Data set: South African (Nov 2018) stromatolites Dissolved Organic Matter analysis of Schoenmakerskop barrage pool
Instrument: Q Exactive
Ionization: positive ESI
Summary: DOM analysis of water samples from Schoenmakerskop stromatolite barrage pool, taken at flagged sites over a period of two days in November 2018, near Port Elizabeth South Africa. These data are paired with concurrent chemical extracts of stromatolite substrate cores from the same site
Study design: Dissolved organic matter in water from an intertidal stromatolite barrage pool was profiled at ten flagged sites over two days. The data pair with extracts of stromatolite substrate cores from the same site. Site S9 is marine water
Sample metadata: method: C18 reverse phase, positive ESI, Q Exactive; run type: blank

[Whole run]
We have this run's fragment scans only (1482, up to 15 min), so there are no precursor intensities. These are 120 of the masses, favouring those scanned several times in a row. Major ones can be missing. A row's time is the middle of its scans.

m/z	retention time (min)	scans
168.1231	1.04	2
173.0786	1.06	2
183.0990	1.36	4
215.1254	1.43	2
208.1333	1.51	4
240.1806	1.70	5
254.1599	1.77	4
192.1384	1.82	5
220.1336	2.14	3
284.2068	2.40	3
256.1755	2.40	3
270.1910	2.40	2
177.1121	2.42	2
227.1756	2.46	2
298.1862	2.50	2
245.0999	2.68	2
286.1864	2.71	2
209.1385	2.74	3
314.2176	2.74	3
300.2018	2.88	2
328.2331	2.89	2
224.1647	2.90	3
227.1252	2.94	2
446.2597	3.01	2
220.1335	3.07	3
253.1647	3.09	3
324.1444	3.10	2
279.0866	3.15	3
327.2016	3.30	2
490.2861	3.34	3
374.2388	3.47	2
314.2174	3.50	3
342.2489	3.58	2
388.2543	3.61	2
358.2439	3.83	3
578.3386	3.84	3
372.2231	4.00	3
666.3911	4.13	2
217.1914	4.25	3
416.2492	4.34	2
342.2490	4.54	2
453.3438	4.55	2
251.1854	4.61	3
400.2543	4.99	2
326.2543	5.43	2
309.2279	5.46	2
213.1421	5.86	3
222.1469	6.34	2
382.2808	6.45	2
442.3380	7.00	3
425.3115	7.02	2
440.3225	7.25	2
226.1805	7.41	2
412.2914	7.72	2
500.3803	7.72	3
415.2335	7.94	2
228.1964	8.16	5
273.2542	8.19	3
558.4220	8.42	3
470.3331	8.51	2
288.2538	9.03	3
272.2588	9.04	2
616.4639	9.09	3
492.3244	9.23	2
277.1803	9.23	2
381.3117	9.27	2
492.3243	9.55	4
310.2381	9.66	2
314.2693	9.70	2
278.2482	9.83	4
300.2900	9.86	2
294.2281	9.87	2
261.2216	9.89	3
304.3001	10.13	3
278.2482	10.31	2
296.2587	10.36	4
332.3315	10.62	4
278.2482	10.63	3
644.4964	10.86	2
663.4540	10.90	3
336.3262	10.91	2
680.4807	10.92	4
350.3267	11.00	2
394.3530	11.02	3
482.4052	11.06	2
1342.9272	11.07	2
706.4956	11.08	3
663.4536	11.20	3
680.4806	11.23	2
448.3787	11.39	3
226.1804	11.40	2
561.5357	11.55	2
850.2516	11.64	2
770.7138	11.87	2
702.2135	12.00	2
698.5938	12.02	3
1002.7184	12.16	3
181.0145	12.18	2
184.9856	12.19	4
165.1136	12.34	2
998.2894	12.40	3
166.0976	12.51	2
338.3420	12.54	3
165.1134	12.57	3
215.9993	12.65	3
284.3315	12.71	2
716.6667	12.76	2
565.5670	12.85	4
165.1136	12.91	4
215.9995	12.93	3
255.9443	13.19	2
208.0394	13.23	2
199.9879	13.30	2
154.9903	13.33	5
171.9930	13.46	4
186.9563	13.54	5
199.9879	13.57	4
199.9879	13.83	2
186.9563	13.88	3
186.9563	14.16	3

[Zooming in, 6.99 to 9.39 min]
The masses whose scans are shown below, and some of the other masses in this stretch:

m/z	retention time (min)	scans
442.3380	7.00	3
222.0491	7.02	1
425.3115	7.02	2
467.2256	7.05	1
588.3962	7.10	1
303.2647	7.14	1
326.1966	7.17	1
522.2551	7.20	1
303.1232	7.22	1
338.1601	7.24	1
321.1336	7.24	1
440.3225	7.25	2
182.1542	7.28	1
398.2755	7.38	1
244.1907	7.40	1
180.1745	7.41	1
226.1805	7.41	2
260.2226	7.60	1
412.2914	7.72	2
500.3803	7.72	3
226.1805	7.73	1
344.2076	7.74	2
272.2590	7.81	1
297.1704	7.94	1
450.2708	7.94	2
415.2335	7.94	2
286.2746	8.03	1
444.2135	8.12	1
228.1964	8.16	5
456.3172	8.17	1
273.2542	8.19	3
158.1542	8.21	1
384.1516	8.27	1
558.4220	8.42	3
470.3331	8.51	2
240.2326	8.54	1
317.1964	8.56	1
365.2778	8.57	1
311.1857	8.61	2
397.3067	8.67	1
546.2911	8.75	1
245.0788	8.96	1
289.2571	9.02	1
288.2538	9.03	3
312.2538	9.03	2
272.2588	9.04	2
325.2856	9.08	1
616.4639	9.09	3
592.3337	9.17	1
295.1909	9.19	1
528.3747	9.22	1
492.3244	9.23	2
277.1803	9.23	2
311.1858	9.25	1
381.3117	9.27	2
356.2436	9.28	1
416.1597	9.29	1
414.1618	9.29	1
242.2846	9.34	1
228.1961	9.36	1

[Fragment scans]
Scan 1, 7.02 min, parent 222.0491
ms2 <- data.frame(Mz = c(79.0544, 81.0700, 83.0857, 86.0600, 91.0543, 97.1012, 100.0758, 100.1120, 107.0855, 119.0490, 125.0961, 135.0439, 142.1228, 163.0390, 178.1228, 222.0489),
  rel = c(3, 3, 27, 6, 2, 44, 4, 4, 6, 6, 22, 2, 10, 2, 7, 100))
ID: Assigned product ions: 142.1228 C8H16NO+, 97.1012 C7H13+, 86.0600 C4H8NO+, 83.0857 C6H11+. Tentatively 8-bromooctanamide, NC(=O)CCCCCCCBr (C8H16BrNO, [M+H]+). Confidence 0.50. Class: Fatty Acyls.
Ranked candidates for C8H16BrNO [M+H]+:
  8-bromooctanamide, NC(=O)CCCCCCCBr (50%)
  none of these (50%)

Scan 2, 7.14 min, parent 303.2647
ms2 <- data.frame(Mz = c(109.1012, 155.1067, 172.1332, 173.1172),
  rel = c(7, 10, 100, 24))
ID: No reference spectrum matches. Formula candidates: C16H35N2O3+, score 0.85. If right, neutral C16H34N2O3, [M+H]+. By mass alone: 173.1172 C9H17O3+, 172.1332 C9H18NO2+, 109.1012 C8H13+.

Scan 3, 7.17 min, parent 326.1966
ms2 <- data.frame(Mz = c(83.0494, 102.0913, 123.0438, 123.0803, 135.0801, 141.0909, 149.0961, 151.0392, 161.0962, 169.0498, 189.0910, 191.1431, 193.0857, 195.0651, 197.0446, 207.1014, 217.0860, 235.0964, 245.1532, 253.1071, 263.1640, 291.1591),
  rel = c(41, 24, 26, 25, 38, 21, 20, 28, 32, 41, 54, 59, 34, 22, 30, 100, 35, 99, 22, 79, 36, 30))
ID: Fragment formulas: 253.1071 C13H17O5+, 207.1014 C12H15O3+. Best ion formula, uncertain: C17H28NO5+. Confidence 0.73.

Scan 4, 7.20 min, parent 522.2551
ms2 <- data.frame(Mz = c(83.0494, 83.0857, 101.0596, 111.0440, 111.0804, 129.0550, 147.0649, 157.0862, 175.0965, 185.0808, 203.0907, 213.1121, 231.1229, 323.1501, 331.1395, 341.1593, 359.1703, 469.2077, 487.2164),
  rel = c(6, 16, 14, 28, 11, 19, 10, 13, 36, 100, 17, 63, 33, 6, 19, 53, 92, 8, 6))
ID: Assigned product ions: 359.1703 C17H27O8+, 341.1593 C17H25O7+, 231.1229 C11H19O5+, 213.1121 C11H17O4+, 185.0808 C9H13O4+, 175.0965 C8H15O4+. Best ion formula, uncertain: C23H40NO12+.

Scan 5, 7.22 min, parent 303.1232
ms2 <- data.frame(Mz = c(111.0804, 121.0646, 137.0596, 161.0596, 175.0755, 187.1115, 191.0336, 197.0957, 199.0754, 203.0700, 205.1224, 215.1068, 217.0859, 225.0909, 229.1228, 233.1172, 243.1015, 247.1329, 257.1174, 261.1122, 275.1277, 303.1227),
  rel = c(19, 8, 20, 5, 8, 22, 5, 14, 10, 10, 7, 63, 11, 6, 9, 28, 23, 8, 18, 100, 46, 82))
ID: Fragment formulas: 275.1277 C16H19O4+, 261.1122 C15H17O4+, 233.1172 C14H17O3+, 215.1068 C14H15O2+. Ion formula C17H19O5+; adduct and structure open. Confidence 1.00.

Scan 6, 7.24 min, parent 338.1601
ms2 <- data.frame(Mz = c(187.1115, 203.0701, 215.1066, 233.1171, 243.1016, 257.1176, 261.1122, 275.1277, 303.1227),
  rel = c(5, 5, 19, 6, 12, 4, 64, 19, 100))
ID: Fragment formulas: 303.1227 C17H19O5+, 275.1277 C16H19O4+, 261.1122 C15H17O4+, 243.1016 C15H15O3+, 233.1171 C14H17O3+, 215.1066 C14H15O2+. Ion formula C17H24NO6+; adduct and structure open. Confidence 1.00.

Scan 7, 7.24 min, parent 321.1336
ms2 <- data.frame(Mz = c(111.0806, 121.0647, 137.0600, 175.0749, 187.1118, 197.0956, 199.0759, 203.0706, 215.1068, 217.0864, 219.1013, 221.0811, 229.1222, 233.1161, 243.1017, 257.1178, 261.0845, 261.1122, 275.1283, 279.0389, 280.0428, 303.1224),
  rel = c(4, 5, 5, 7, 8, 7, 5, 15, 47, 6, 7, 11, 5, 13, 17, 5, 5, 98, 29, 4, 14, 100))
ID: Assigned ions: 303.1224 C17H19O5+, 275.1283 C16H19O4+, 261.1122 C15H17O4+, 243.1017 C15H15O3+, 215.1068 C14H15O2+, 203.0706 C12H11O3+. Likely formula C17H20O6 ([M+H]+, ion C17H21O6+). Confidence 0.89.
Ranked candidates for C17H20O6 [M+H]+:
  Oidiolactone A, COC1OC(=O)C=C2C3(C)CCCC4(C)C(=O)OC(C43)C3OC213 (6%)
  Oidiolactone I, COC(=O)C=C1C2(C)CCCC3(C)C(=O)OC(C32)C2OC12C=O (5%)
  none of these (89%)

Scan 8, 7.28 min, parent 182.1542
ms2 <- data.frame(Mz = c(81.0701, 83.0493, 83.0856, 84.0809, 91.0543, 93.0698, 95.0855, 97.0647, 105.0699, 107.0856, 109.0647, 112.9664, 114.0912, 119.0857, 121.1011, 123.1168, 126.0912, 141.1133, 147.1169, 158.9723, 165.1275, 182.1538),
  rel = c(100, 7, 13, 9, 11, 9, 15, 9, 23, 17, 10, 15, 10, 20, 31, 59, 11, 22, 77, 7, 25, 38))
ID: Fragments: 165.1275 C11H17O+, 147.1169 C11H15+, 123.1168 C9H15+, 121.1011 C9H13+, 105.0699 C8H9+, 81.0701 C6H9+. Ion formula C11H20NO+; adduct and structure open. Confidence 0.99.

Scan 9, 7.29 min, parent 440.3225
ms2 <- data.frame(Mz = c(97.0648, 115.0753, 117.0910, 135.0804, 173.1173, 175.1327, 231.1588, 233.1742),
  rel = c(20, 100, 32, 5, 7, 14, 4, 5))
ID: Assigned product ions: 175.1327 C9H19O3+, 117.0910 C6H13O2+, 115.0753 C6H11O2+, 97.0648 C6H9O+. Likely formula C21H42O8 ([M+NH4]+, ion C21H46NO8+). Confidence 0.98. Class: Organooxygen compounds.
Ranked candidates for C21H42O8 [M+NH4]+:
  CC(O)COC(C)COC(C)COC(C)COC(C)COC(C)COCC1CO1 (in silico) (13%)
  none of these (87%)

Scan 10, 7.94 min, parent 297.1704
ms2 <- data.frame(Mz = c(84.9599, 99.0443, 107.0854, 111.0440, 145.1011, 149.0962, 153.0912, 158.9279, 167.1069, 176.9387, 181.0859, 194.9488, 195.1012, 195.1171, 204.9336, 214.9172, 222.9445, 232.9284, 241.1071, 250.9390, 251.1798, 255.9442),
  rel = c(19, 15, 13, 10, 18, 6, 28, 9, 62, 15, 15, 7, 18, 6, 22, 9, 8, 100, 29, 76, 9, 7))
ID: Best ion formula, uncertain: C16H25O5+. This scan alone may not settle the call.

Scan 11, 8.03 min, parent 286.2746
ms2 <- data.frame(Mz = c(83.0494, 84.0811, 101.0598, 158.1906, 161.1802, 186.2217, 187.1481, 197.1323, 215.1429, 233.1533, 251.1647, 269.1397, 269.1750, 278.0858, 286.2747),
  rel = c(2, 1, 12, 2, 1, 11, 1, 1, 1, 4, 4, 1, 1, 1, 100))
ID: Fragment formulas: 186.2217 C12H28N+, 158.1906 C10H24N+, 101.0598 C5H9O2+, 84.0811 C5H10N+, 83.0494 C5H7O+. Likely formula C17H36NO2 ([M]+, ion C17H36NO2+). Confidence 0.83. Class: Fatty Acyls.
Ranked candidates for C17H36NO2 [M]+:
  CCCCCCCCCC[N+](C)(C)CCCCC(=O)O (in silico) (19%)
  none of these (81%)

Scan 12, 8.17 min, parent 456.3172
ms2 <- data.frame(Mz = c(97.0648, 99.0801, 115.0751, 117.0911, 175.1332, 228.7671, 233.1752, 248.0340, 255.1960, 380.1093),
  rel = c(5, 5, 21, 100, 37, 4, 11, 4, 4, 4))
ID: Likely formula C21H42O9 ([M+NH4]+, ion C21H46NO9+). Confidence 0.78.

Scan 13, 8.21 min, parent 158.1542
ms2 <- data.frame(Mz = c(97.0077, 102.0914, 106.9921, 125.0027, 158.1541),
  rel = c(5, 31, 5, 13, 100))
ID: Likely formula C9H19NO ([M+H]+, ion C9H20NO+). Confidence 0.83.

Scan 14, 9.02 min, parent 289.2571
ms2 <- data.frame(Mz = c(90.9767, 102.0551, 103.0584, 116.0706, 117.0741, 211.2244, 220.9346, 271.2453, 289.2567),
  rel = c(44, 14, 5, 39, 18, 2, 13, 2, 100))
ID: Ion formula C16H34NO3+; adduct and structure open. What was isolated is the M+1 isotope of that ion.

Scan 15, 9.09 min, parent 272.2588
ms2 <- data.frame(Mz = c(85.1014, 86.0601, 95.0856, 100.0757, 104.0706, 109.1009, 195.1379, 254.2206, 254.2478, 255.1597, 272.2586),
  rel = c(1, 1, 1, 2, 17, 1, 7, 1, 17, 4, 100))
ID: Fragment formulas: 254.2478 C16H32NO+, 109.1009 C8H13+, 104.0706 C4H10NO2+, 100.0757 C5H10NO+, 86.0601 C4H8NO+, 85.1014 C6H13+. Likely formula C16H33NO2 ([M+H]+, ion C16H34NO2+). Confidence 0.86.
Ranked candidates for C16H33NO2 [M+H]+:
  2-(Dodecyldimethylammonio)acetate, CCCCCCCCCCCC[N+](C)(C)CC(=O)[O-] (45%)
  4-dodecyl-4-oxidomorpholin-4-ium, CCCCCCCCCCCC[N+]1([O-])CCOCC1 (6%)
  none of these (49%)

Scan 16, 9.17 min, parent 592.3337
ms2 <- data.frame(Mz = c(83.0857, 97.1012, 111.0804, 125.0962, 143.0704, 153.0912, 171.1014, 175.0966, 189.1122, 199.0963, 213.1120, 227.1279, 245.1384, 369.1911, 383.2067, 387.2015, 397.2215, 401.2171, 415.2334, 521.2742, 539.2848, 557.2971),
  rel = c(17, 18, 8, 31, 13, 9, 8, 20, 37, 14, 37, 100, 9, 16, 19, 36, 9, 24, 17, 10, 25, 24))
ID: Assigned ions: 227.1279 C12H19O4+, 213.1120 C11H17O4+, 189.1122 C9H17O4+. Best ion formula, uncertain: C28H50NO12+.

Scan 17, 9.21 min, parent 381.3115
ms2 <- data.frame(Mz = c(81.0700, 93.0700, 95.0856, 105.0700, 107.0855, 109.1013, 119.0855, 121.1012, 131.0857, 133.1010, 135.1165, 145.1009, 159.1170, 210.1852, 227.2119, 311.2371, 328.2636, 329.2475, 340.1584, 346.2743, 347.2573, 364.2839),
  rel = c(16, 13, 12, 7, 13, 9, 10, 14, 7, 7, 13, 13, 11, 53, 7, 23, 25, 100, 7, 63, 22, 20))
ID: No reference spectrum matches. Formula candidates: C22H41N2O3+, score 0.95. If right, neutral C22H40N2O3, [M+H]+. If C22H41N2O3+: assigned ions: 346.2743 C22H36NO2+, 210.1852 C13H24NO+. Neutral losses: NH3 to 364.2839, H2O + NH3 to 346.2743.

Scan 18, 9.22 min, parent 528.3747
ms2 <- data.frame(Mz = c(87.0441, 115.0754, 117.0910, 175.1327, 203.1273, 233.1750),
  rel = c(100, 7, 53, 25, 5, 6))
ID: Fragment formulas: 233.1750 C12H25O4+, 203.1273 C10H19O4+, 175.1327 C9H19O3+, 117.0910 C6H13O2+, 115.0754 C6H11O2+, 87.0441 C4H7O2+. Likely formula C25H50O10 ([M+NH4]+, ion C25H54NO10+). Confidence 0.90.

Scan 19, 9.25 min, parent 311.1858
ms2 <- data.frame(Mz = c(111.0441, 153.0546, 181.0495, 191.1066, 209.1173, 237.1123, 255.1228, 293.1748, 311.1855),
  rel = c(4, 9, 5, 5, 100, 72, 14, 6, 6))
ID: Fragments: 255.1228 C13H19O5+, 237.1123 C13H17O4+, 209.1173 C12H17O3+. Best ion formula, uncertain: C17H27O5+. Confidence 0.83.

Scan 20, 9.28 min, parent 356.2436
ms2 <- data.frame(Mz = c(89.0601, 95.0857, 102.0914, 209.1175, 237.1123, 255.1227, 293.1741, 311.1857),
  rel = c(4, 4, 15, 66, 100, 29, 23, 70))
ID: Assigned ions: 311.1857 C17H27O5+, 293.1741 C17H25O4+, 255.1227 C13H19O5+, 209.1175 C12H17O3+. Likely formula C19H30O5 ([M+NH4]+, ion C19H34NO5+). Confidence 0.87.

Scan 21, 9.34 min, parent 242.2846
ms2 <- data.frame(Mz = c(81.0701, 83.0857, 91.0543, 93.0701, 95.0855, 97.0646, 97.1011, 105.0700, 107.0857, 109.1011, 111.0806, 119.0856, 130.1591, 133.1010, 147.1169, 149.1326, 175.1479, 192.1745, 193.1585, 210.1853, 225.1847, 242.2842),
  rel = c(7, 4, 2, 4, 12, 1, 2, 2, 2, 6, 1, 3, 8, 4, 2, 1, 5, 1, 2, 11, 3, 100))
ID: Fragment formulas: 130.1591 C8H20N+, 97.1011 C7H13+, 83.0857 C6H11+. Best ion formula, uncertain: C16H36N+.

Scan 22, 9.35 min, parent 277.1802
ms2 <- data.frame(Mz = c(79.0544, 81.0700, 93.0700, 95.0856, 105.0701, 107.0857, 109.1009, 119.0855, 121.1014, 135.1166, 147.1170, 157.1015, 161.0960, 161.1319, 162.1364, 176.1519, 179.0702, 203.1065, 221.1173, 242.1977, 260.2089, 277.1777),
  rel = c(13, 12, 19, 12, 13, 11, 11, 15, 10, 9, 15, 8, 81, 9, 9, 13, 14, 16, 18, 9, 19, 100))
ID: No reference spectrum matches. Formula candidates: C17H25O3+, score 0.70. If C17H25O3+: peaks explained: 161.0960 C11H13O+, 93.0700 C7H9+. Neutral losses: C4H8 to 221.1173.

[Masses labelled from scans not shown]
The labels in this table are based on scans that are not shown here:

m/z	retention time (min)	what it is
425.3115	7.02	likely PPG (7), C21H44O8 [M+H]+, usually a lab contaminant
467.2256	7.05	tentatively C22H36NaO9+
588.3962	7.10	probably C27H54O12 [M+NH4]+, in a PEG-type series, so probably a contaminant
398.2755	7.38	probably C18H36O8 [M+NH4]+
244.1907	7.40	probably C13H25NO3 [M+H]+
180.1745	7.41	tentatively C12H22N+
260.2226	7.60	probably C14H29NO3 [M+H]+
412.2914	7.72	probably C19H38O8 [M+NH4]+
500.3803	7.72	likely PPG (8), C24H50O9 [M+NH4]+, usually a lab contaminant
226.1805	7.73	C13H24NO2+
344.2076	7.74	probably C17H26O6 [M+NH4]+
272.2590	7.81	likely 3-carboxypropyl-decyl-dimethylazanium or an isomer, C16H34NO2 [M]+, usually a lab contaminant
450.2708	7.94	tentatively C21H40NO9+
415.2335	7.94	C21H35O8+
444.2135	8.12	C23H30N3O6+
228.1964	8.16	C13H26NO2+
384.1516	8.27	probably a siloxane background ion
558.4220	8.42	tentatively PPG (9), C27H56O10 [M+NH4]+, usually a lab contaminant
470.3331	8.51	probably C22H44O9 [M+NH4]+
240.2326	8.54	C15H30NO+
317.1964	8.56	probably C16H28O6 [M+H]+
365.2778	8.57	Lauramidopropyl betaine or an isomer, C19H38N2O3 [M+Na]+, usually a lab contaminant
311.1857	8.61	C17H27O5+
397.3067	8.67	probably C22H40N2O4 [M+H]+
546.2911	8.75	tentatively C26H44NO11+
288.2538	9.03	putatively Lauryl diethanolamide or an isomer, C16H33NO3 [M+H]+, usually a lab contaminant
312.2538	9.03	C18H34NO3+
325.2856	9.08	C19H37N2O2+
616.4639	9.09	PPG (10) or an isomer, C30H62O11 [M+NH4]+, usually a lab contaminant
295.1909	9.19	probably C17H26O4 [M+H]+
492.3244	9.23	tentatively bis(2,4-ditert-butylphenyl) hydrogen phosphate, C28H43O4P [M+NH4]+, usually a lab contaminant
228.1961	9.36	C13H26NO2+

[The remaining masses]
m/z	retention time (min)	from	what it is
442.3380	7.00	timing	probably [M+NH4]+ of the molecule that gives 425.3115 (likely PPG (7)), usually a lab contaminant
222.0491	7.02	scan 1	tentatively 8-bromooctanamide, C8H16BrNO [M+H]+
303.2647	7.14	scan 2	unassigned
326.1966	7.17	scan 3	tentatively C17H28NO5+
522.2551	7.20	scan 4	tentatively C23H40NO12+
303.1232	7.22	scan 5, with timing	probably [M+H-H2O]+ of the molecule that gives 321.1336 (C17H20O6)
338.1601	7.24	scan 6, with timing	probably [M+NH4]+ of the molecule that gives 321.1336 (C17H20O6)
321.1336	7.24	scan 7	probably C17H20O6 [M+H]+
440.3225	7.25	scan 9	probably C21H42O8 [M+NH4]+
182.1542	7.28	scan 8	C11H20NO+
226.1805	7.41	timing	probably [M+H-H2O]+ of the molecule that gives 244.1907 (C13H25NO3)
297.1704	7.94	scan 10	tentatively C16H25O5+
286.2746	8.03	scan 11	probably C17H36NO2 [M]+
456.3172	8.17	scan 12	probably C21H42O9 [M+NH4]+
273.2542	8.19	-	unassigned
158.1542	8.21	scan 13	probably C9H19NO [M+H]+
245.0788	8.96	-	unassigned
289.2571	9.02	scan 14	perhaps an isotope peak of C16H34NO3+
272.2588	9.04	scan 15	probably C16H33NO2 [M+H]+
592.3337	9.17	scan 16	tentatively C28H50NO12+
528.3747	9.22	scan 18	probably C25H50O10 [M+NH4]+
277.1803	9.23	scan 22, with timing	probably [M+H-H2O]+ of the molecule that gives 295.1909 (C17H26O4)
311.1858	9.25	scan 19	tentatively C17H27O5+
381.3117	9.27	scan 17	unassigned
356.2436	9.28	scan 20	probably C19H30O5 [M+NH4]+
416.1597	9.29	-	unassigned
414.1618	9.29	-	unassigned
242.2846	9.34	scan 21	tentatively C16H36N+

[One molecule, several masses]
- At 7.02 min, 2 masses probably come from one molecule, likely PPG (7) (C21H44O8), usually a lab contaminant: 425.3115 [M+H]+ and 442.3380 [M+NH4]+.
- At 7.24 min, 3 masses probably come from one molecule, C17H20O6: 321.1336 [M+H]+, 338.1601 [M+NH4]+ and 303.1232 [M+H-H2O]+.
- At 7.40 min, 2 masses probably come from one molecule, C13H25NO3: 244.1907 [M+H]+ and 226.1805 [M+H-H2O]+.
- At 9.19 min, 2 masses probably come from one molecule, C17H26O4: 295.1909 [M+H]+ and 277.1803 [M+H-H2O]+.